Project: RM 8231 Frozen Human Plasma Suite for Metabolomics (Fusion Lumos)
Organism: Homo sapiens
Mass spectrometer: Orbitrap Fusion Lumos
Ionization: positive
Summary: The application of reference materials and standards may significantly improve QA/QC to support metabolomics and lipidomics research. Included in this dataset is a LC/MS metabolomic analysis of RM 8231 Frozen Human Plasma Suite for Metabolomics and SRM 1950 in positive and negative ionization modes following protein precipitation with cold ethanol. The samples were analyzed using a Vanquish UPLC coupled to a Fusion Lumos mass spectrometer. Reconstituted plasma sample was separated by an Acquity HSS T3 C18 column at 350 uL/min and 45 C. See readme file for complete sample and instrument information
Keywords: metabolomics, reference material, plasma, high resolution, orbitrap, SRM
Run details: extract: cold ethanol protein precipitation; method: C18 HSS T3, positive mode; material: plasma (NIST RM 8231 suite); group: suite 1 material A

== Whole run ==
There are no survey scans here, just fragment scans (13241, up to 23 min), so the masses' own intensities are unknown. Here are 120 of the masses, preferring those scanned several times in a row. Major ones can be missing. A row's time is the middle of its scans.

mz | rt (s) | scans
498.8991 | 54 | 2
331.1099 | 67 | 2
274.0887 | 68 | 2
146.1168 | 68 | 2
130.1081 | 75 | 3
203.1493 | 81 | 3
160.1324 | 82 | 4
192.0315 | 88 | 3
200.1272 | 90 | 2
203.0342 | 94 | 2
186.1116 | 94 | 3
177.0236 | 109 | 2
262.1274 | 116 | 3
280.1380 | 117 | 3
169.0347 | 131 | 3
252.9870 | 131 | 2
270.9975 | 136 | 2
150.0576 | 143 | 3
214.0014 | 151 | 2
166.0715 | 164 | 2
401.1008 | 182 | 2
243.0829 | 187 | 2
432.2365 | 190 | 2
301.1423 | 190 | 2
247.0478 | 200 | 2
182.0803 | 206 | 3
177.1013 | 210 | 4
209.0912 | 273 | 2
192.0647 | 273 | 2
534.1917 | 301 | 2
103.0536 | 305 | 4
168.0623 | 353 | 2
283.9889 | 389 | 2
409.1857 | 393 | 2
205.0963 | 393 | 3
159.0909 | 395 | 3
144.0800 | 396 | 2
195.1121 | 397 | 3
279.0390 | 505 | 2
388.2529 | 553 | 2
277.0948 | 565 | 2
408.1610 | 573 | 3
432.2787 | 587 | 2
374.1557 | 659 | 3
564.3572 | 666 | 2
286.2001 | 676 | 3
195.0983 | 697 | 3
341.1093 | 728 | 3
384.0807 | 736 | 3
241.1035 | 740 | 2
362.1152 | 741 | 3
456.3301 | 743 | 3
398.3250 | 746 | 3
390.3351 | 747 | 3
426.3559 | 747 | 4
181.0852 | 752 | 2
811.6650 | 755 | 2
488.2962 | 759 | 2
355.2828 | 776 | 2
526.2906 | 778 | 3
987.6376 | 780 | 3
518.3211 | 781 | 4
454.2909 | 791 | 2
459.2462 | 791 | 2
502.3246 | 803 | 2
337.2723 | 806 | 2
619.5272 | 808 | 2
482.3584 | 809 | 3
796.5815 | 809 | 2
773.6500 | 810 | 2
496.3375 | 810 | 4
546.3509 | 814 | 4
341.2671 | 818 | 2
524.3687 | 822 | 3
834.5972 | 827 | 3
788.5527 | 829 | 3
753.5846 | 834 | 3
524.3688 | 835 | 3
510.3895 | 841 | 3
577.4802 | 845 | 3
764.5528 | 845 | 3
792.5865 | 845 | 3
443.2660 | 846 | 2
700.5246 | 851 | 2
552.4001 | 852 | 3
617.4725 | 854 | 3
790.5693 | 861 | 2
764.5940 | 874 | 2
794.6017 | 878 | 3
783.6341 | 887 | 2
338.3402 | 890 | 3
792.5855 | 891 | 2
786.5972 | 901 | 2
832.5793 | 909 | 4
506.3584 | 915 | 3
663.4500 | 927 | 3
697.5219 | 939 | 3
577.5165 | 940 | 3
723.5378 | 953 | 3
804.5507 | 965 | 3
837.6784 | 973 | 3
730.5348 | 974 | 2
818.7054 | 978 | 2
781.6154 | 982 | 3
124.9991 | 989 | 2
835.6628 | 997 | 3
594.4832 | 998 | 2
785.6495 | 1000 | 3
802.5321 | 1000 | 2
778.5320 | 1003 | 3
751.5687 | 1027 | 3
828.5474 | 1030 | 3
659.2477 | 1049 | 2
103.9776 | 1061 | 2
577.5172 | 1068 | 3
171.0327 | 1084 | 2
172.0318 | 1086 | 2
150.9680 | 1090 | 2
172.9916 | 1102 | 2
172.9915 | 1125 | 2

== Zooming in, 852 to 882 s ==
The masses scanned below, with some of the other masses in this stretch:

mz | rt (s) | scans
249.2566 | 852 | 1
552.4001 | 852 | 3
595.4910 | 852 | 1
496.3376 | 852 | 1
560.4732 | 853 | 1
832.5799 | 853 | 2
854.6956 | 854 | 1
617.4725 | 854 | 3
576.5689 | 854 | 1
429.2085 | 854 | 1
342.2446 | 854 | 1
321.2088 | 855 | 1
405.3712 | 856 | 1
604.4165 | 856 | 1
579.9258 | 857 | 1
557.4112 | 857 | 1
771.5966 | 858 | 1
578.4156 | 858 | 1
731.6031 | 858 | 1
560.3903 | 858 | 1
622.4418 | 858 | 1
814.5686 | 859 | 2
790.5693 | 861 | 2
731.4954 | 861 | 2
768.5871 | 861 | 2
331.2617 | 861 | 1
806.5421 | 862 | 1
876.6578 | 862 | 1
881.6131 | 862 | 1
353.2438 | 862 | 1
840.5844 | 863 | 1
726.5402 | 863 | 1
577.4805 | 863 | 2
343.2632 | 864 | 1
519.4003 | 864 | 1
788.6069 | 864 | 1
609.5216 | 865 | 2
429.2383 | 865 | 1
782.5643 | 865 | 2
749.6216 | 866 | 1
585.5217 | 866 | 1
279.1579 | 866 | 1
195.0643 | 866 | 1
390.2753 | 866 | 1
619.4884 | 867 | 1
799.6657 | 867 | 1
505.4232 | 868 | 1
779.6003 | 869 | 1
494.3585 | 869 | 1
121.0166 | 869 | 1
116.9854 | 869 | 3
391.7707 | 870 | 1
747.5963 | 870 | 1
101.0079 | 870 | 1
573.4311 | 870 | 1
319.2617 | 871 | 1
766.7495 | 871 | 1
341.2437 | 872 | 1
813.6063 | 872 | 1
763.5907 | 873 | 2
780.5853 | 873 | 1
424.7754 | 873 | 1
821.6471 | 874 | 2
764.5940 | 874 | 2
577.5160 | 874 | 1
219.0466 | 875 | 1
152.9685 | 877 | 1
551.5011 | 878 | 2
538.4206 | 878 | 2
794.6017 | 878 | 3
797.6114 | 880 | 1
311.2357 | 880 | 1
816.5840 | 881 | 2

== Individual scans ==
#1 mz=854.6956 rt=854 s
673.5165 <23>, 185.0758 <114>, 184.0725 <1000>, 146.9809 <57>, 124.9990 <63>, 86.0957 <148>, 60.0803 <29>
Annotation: Ion C50H97NO7P+, likely [M+H]+ of C50H96NO7P; structure open. Confidence 0.86.
Fragment ions: 184.0725 = C5H15NO4P+ | 124.9990 = C2H6O4P+ | 86.0957 = C5H12N+

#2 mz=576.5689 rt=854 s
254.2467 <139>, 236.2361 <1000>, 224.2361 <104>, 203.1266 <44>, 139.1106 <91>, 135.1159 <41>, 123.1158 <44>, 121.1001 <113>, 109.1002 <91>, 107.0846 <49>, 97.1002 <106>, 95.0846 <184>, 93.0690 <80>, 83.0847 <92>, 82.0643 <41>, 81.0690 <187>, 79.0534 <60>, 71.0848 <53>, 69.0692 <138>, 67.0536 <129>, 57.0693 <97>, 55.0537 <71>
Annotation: Ion formula C38H74NO2+; adduct and structure open. Confidence 0.99.
Fragment ions: 254.2467 = C16H32NO+ | 236.2361 = C16H30N+ | 224.2361 = C15H30N+ | 139.1106 = C9H15O+ | 135.1159 = C10H15+ | 123.1158 = C9H15+ | 121.1001 = C9H13+ | 109.1002 = C8H13+ | 107.0846 = C8H11+ | 97.1002 = C7H13+ | 95.0846 = C7H11+ | 93.0690 = C7H9+ | 83.0847 = C6H11+ | 82.0643 = C5H8N+ | 81.0690 = C6H9+ | 79.0534 = C6H7+ | 71.0848 = C5H11+ | 69.0692 = C5H9+ | 67.0536 = C5H7+ | 57.0693 = C4H9+ | 55.0537 = C4H7+

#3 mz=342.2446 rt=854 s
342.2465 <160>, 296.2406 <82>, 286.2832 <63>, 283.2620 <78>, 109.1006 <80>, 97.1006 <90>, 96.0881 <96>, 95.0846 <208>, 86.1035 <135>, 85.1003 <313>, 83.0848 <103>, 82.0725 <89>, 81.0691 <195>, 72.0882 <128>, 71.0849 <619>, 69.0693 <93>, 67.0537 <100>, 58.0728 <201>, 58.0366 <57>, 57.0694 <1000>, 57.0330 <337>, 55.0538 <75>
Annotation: C19H36NO2S+ fits the precursor's mass; [M+H]+ of C19H35NO2S. Structure not assigned.
Fragment ions: 342.2465 = precursor | 283.2620 = C18H35O2+ (CHNS lost) | 109.1006 = C8H13+ | 97.1006 = C7H13+ | 95.0846 = C7H11+ | 85.1003 = C6H13+ | 83.0848 = C6H11+ | 81.0691 = C6H9+ | 71.0849 = C5H11+ | 69.0693 = C5H9+ | 67.0537 = C5H7+ | 57.0694 = C4H9+ | 57.0330 = C3H5O+ | 55.0538 = C4H7+

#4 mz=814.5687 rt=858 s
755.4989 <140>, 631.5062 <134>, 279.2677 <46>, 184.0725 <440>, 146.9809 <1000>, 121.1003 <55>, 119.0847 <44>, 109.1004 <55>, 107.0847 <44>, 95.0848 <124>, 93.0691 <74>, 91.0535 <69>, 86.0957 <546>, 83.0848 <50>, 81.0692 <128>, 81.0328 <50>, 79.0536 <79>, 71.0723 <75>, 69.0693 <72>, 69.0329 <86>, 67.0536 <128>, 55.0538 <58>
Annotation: Likely the lipid PC O-38:6 (C46H82NO7P, [M+Na]+). Another ion of the same compound would help confirm this. Confidence 0.83.
Fragment ions: 146.9809 = C2H5NaO4P+ | 121.1003 = C9H13+ | 119.0847 = C9H11+ | 109.1004 = C8H13+ | 107.0847 = C8H11+ | 95.0848 = C7H11+ | 93.0691 = C7H9+ | 91.0535 = C7H7+ | 86.0957 = C5H12N+ | 83.0848 = C6H11+ | 81.0692 = C6H9+ | 81.0328 = C5H5O+ | 79.0536 = C6H7+ | 69.0693 = C5H9+ | 69.0329 = C4H5O+ | 67.0536 = C5H7+ | 55.0538 = C4H7+

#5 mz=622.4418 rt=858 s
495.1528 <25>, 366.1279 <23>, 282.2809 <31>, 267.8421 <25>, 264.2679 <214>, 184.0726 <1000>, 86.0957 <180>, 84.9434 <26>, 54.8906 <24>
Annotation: PC 24:0, C32H64NO8P, [M+H]+; phosphatidylcholine by its class-specific fragments. Only the total of carbons and double bonds is known.
Fragment ions: 184.0726 = C5H15NO4P+ | 86.0957 = C5H12N+

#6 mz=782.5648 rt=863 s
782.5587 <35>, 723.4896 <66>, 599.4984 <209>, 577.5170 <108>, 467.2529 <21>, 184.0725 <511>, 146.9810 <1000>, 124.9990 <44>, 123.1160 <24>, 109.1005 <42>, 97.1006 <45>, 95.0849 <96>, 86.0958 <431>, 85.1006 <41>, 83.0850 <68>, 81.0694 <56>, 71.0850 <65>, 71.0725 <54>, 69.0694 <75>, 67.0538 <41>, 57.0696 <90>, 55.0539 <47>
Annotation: Ion C42H82NNaO8P+, likely [M+Na]+ of C42H82NO8P; structure open. Confidence 0.73. Class: Glycerophospholipids.
Fragment ions: 782.5587 = precursor | 723.4896 = C39H73NaO8P+ (C3H9N lost) | 146.9810 = C2H5NaO4P+ | 109.1005 = C8H13+ | 97.1006 = C7H13+ | 95.0849 = C7H11+ | 86.0958 = C5H12N+ | 85.1006 = C6H13+ | 83.0850 = C6H11+ | 81.0694 = C6H9+ | 71.0850 = C5H11+ | 69.0694 = C5H9+ | 67.0538 = C5H7+ | 57.0696 = C4H9+ | 55.0539 = C4H7+

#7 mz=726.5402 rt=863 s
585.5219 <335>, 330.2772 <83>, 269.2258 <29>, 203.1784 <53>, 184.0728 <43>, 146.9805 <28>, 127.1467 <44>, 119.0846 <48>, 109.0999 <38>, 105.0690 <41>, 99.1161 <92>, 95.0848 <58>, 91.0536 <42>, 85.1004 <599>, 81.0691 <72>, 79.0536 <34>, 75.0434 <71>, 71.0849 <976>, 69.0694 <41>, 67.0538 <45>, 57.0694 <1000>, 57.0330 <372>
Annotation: A weak lead: PE O-36:4, C41H76NO7P, [M+H]+. Confidence 0.61.
Fragment ions: 330.2772 = C22H36NO+ | 203.1784 = C15H23+ | 184.0728 = C5H15NO4P+ | 127.1467 = C9H19+ | 119.0846 = C9H11+ | 105.0690 = C8H9+ | 99.1161 = C7H15+ | 95.0848 = C7H11+ | 91.0536 = C7H7+ | 85.1004 = C6H13+ | 81.0691 = C6H9+ | 75.0434 = C3H7O2+ | 71.0849 = C5H11+ | 69.0694 = C5H9+ | 67.0538 = C5H7+ | 57.0694 = C4H9+ | 57.0330 = C3H5O+

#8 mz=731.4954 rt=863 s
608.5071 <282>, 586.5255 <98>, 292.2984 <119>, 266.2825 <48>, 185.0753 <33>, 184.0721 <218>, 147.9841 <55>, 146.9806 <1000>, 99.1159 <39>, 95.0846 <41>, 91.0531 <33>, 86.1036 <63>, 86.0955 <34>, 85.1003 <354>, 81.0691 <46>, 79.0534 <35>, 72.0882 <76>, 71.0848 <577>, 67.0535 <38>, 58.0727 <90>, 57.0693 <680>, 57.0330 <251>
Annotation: Tentative composition C41H73NaO7P+. Another ion of the same compound would help confirm this. Confidence 0.81.
Fragment ions: 608.5071 = C39H69NaO3+• | 146.9806 = C2H5NaO4P+ | 95.0846 = C7H11+ | 85.1003 = C6H13+ | 81.0691 = C6H9+ | 71.0848 = C5H11+ | 57.0693 = C4H9+ | 57.0330 = C3H5O+

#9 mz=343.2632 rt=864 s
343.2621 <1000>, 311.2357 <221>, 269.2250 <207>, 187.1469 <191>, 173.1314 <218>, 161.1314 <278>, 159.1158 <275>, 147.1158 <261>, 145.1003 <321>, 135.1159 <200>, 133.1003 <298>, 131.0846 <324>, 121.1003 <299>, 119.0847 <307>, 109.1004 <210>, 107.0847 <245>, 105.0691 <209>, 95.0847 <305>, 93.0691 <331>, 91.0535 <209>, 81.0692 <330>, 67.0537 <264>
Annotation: Ion formula C23H35O2+; adduct and structure open. Confidence 1.00.
Fragment ions: 343.2621 = precursor | 311.2357 = C22H31O+ (CH4O lost) | 269.2250 = C20H29+ (C3H6O2 lost) | 187.1469 = C14H19+ | 173.1314 = C13H17+ | 161.1314 = C12H17+ | 159.1158 = C12H15+ | 147.1158 = C11H15+ | 145.1003 = C11H13+ | 135.1159 = C10H15+ | 133.1003 = C10H13+ | 131.0846 = C10H11+ | 121.1003 = C9H13+ | 119.0847 = C9H11+ | 109.1004 = C8H13+ | 107.0847 = C8H11+ | 105.0691 = C8H9+ | 95.0847 = C7H11+ | 93.0691 = C7H9+ | 91.0535 = C7H7+ | 81.0692 = C6H9+ | 67.0537 = C5H7+

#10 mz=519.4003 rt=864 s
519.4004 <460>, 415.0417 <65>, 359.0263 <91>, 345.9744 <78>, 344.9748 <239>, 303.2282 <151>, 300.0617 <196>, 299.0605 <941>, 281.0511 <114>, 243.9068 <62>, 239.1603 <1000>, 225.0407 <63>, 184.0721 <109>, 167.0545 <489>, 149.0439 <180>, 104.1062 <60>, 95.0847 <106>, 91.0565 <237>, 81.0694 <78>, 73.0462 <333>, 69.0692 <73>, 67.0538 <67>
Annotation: Fragments with one fitting formula: 104.1062 C5H14NO+, 95.0847 C7H11+, 81.0694 C6H9+, 69.0692 C5H9+, 67.0538 C5H7+.

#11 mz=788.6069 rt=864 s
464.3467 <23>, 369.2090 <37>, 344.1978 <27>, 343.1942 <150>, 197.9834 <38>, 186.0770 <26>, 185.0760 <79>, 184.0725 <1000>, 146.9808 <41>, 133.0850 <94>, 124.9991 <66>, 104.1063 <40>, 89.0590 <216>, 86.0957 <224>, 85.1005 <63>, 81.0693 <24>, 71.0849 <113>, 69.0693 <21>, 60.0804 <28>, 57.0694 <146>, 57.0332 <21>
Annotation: Fragments with one fitting formula: 133.0850 C6H13O3+, 89.0590 C4H9O2+, 86.0957 C5H12N+, 85.1005 C6H13+, 71.0849 C5H11+, 57.0694 C4H9+.

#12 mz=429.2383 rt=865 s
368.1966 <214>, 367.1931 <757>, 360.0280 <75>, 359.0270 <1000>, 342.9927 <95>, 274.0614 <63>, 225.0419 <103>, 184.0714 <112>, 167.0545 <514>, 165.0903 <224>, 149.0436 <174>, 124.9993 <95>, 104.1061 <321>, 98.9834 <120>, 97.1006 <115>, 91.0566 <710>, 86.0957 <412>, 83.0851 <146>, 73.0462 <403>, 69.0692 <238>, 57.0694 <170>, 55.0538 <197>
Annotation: Reads as siloxane background ion. This scan alone may not settle the call. Confidence 0.93.

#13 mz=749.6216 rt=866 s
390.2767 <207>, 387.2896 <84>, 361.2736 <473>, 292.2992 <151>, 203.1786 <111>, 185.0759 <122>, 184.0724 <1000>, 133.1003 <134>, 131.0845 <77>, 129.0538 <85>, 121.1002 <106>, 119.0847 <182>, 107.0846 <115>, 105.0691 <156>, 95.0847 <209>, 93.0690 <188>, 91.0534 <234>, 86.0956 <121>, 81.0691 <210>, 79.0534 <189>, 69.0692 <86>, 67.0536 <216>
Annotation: Likely the lipid PC O-34:0 (C42H86NO7P, [M+H]+). The selected precursor is its M+1 isotope peak. Confidence 0.79.

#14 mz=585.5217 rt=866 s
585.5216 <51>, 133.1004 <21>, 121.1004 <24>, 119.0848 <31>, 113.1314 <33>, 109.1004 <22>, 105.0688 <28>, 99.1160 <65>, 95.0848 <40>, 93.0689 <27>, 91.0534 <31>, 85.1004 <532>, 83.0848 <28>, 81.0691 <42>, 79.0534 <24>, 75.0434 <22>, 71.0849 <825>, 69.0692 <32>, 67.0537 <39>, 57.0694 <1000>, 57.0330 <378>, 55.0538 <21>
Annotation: Tentative composition C39H69O3+. Another ion of the same compound would help confirm this. Confidence 0.71.
Fragment ions: 585.5216 = precursor | 99.1160 = C7H15+ | 85.1004 = C6H13+ | 81.0691 = C6H9+ | 71.0849 = C5H11+ | 57.0694 = C4H9+ | 57.0330 = C3H5O+

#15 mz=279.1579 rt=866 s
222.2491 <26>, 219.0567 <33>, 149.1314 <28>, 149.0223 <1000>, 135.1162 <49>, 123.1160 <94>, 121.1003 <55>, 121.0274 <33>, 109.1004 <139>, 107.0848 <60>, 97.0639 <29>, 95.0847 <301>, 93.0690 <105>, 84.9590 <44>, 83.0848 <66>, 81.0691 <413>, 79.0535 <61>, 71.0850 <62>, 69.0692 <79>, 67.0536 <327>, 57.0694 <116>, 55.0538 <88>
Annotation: Ion C16H23O4+, likely [M+H]+ of C16H22O4; structure open. Confidence 0.99. Class: Benzene and substituted derivatives.
Fragment ions: 149.0223 = C8H5O3+ | 135.1162 = C10H15+ | 123.1160 = C9H15+ | 121.1003 = C9H13+ | 109.1004 = C8H13+ | 107.0848 = C8H11+ | 95.0847 = C7H11+ | 93.0690 = C7H9+ | 83.0848 = C6H11+ | 81.0691 = C6H9+ | 79.0535 = C6H7+ | 71.0850 = C5H11+ | 69.0692 = C5H9+ | 67.0536 = C5H7+ | 57.0694 = C4H9+ | 55.0538 = C4H7+

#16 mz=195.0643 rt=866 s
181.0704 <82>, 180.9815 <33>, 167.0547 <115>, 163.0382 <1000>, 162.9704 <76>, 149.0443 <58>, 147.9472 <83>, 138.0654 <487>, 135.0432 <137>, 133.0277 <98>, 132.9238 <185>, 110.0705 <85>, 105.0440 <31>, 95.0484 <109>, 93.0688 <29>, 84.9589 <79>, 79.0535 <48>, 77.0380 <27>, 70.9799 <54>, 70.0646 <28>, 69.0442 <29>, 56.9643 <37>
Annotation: Ion C10H11O4+, likely [M+H]+ of C10H10O4; structure open. This scan alone may not settle the call. Confidence 0.90.
Ranked candidates for C10H10O4 [M+H]+: Dimethyl phthalate, COC(=O)c1ccccc1C(=O)OC (0.25) | something else (0.75)
Fragment ions: 163.0382 = C9H7O3+ (CH4O lost) | 135.0432 = C8H7O2+ (C2H4O2 lost) | 133.0277 = C8H5O2+ (C2H6O2 lost) | 95.0484 = C6H7O+ | 79.0535 = C6H7+

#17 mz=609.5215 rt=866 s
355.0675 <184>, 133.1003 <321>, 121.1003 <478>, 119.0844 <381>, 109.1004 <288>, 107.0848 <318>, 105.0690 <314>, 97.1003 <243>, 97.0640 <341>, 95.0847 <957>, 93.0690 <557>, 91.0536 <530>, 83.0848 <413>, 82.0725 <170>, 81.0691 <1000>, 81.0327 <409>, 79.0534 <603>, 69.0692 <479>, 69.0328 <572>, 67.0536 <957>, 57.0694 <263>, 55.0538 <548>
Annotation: Tentative composition C41H69O3+. Another ion of the same compound would help confirm this. Confidence 0.82.
Fragment ions: 133.1003 = C10H13+ | 121.1003 = C9H13+ | 119.0844 = C9H11+ | 109.1004 = C8H13+ | 107.0848 = C8H11+ | 105.0690 = C8H9+ | 97.1003 = C7H13+ | 97.0640 = C6H9O+ | 95.0847 = C7H11+ | 93.0690 = C7H9+ | 91.0536 = C7H7+ | 83.0848 = C6H11+ | 81.0691 = C6H9+ | 81.0327 = C5H5O+ | 79.0534 = C6H7+ | 69.0692 = C5H9+ | 69.0328 = C4H5O+ | 67.0536 = C5H7+ | 57.0694 = C4H9+ | 55.0538 = C4H7+

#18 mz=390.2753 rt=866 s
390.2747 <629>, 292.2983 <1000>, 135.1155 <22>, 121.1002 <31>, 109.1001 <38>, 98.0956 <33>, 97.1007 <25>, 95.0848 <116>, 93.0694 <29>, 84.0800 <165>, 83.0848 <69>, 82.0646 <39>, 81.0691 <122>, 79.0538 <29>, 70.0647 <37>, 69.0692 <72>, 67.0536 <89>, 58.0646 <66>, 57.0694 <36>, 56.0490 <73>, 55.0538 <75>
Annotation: Ion formula C20H41NO4P+; adduct and structure open. Confidence 0.97.
Ranked candidates for C20H40NO4P [M+H]+: CCCCCC=CCC=CCCCCCCCCNCCOP(=O)(O)O (in silico) (0.16) | something else (0.84)
Fragment ions: 390.2747 = precursor | 292.2983 = C20H38N+ (H3PO4 lost) | 95.0848 = C7H11+ | 84.0800 = C5H10N+ | 83.0848 = C6H11+ | 81.0691 = C6H9+ | 69.0692 = C5H9+ | 67.0536 = C5H7+ | 58.0646 = C3H8N+ | 56.0490 = C3H6N+ | 55.0538 = C4H7+

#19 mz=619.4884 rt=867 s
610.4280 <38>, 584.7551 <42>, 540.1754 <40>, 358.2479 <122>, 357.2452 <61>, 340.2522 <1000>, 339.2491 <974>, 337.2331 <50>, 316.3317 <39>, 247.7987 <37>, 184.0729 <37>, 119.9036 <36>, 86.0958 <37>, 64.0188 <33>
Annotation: Tentative composition C36H68NaO6+. This scan alone may not settle the call.

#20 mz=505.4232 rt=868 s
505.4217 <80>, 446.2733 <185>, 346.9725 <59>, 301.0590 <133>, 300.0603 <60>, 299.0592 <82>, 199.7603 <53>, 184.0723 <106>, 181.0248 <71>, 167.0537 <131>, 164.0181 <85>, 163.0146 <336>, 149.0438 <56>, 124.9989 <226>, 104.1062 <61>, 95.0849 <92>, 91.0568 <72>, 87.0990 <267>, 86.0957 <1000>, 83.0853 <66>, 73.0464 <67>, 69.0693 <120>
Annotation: Fragments with one fitting formula: 104.1062 C5H14NO+, 95.0849 C7H11+, 86.0957 C5H12N+, 83.0853 C6H11+, 69.0693 C5H9+.

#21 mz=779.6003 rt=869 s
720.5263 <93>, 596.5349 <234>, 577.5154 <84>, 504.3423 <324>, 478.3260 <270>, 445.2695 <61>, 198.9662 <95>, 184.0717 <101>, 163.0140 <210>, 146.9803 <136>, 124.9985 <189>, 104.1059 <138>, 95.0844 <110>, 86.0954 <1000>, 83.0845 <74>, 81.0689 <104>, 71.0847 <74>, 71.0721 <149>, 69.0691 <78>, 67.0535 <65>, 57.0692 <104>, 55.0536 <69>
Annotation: Likely the lipid SM 38:2;O2 (C43H85N2O6P, [M+Na]+). Another ion of the same compound would help confirm this. Confidence 0.85.
Fragment ions: 720.5263 = C40H76NNaO6P+ (C3H9N lost) | 504.3423 = C26H51NO6P+ | 478.3260 = C24H49NO6P+ | 445.2695 = C23H42O6P+ | 146.9803 = C2H5NaO4P+ | 104.1059 = C5H14NO+ | 95.0844 = C7H11+ | 86.0954 = C5H12N+ | 83.0845 = C6H11+ | 81.0689 = C6H9+ | 71.0847 = C5H11+ | 69.0691 = C5H9+ | 67.0535 = C5H7+ | 57.0692 = C4H9+ | 55.0536 = C4H7+

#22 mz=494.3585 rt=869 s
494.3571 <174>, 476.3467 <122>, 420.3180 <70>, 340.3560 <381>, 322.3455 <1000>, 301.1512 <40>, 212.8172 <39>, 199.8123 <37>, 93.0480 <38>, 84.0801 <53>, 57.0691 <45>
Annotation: Lipid LPE O-20:1 (C25H52NO6P, [M+H]+); chains and positions are not fixed. Confidence 0.90.
Fragment ions: 494.3571 = precursor | 476.3467 = C25H51NO5P+ (H2O lost) | 340.3560 = C22H46NO+ | 322.3455 = C22H44N+ | 84.0801 = C5H10N+ | 57.0691 = C4H9+

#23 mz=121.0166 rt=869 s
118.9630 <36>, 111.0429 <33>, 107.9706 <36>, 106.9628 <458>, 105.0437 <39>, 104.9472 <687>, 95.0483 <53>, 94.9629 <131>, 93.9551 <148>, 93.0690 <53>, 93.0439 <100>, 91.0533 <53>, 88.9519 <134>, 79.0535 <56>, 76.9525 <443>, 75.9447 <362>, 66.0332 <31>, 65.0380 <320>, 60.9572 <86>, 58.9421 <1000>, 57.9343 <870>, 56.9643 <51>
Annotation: Reads as inorganic or metal-containing ion. Confidence 0.80.

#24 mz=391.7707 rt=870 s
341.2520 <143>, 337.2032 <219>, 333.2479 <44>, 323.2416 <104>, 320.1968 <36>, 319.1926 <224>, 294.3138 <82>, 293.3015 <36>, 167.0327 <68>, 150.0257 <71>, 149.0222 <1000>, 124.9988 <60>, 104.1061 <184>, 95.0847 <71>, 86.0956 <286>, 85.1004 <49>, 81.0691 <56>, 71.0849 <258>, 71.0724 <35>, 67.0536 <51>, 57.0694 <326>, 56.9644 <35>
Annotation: Fragments with one fitting formula: 104.1061 C5H14NO+, 95.0847 C7H11+, 86.0956 C5H12N+, 81.0691 C6H9+, 71.0849 C5H11+, 67.0536 C5H7+, 57.0694 C4H9+.

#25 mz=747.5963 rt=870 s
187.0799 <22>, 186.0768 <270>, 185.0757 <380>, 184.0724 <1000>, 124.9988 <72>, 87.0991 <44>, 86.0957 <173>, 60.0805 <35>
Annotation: Fragments with one fitting formula: 86.0957 C5H12N+. Ranked ion formulas (unconfirmed): C41H84N2O7P+, score 0.27.

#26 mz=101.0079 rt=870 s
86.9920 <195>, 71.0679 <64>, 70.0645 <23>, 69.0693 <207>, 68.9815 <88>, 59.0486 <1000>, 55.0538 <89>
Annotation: Reads as magnesium adduct ion (MgC2H5O3+). This scan alone may not settle the call. Confidence 0.95.

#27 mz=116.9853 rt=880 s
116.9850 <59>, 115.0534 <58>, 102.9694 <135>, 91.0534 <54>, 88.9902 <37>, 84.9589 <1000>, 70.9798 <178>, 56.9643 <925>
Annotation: Reads as inorganic or metal-containing ion. Confidence 0.80.

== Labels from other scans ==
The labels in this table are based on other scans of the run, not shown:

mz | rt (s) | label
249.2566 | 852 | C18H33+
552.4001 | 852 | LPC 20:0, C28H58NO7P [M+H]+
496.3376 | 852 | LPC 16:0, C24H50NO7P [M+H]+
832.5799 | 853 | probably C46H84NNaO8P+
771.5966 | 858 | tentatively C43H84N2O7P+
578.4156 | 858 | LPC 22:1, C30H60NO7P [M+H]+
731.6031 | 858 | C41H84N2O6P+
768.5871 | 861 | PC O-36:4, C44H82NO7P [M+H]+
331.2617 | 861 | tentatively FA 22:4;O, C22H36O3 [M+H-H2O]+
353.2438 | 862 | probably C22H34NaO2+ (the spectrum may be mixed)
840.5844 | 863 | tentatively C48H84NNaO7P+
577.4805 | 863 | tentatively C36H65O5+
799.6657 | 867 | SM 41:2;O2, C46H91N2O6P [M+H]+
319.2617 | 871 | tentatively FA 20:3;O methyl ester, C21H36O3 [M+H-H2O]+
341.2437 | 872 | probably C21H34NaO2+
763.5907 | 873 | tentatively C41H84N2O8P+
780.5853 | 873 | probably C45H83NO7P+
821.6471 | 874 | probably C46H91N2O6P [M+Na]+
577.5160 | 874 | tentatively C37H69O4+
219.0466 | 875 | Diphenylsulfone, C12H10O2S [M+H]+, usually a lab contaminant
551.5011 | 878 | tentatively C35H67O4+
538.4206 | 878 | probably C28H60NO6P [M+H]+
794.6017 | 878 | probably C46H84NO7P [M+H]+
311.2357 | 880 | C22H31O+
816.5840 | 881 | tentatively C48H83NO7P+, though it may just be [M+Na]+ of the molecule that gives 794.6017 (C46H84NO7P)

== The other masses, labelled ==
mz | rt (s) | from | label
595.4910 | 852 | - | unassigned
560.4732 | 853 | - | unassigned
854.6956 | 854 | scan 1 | probably C50H96NO7P [M+H]+
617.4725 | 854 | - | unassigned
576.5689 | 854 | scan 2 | C38H74NO2+
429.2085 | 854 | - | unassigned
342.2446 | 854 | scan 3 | probably C19H35NO2S [M+H]+
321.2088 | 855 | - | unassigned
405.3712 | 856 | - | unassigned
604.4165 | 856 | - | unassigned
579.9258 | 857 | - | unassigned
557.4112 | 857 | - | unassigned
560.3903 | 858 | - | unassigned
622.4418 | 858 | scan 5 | PC 24:0, C32H64NO8P [M+H]+
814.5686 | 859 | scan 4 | likely PC O-38:6, C46H82NO7P [M+Na]+
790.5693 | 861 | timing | probably [M+Na]+ of the molecule that gives 768.5871 (PC O-36:4)
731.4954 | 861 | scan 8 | tentatively C41H73NaO7P+
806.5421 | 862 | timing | probably [M+K]+ of the molecule that gives 768.5871 (PC O-36:4)
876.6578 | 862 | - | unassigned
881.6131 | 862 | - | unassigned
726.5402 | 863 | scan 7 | tentatively PE O-36:4, C41H76NO7P [M+H]+
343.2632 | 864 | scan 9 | C23H35O2+
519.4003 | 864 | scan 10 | unassigned
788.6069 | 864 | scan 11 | unassigned
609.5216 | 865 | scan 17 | tentatively C41H69O3+
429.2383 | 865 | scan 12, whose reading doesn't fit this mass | unassigned
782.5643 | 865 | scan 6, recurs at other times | probably C42H82NO8P [M+Na]+ (perhaps background, or a peak's tail)
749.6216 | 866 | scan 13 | perhaps an isotope peak of C42H87NO7P+
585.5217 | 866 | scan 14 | tentatively C39H69O3+
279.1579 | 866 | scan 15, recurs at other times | probably C16H22O4 [M+H]+ (perhaps background, or a peak's tail)
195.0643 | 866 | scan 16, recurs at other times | probably C10H10O4 [M+H]+ (perhaps background, or a peak's tail)
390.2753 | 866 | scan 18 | C20H41NO4P+
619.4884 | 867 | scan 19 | tentatively C36H68NaO6+
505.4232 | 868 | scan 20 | unassigned
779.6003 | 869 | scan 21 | likely SM 38:2;O2, C43H85N2O6P [M+Na]+
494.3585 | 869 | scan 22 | LPE O-20:1, C25H52NO6P [M+H]+
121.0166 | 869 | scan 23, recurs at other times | probably an inorganic or metal-containing ion (perhaps background, or a peak's tail)
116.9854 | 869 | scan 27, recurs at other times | probably an inorganic or metal-containing ion (perhaps background, or a peak's tail)
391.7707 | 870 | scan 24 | unassigned
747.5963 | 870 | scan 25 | unassigned
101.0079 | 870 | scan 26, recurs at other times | probably a magnesium adduct ion (perhaps background, or a peak's tail)
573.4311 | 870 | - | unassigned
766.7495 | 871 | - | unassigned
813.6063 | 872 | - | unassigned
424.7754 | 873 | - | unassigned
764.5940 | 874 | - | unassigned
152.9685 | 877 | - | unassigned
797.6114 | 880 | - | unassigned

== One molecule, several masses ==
- At 861 s, 3 masses probably come from one molecule, PC O-36:4 (C44H82NO7P): 768.5871 [M+H]+, 790.5693 [M+Na]+ and 806.5421 [M+K]+.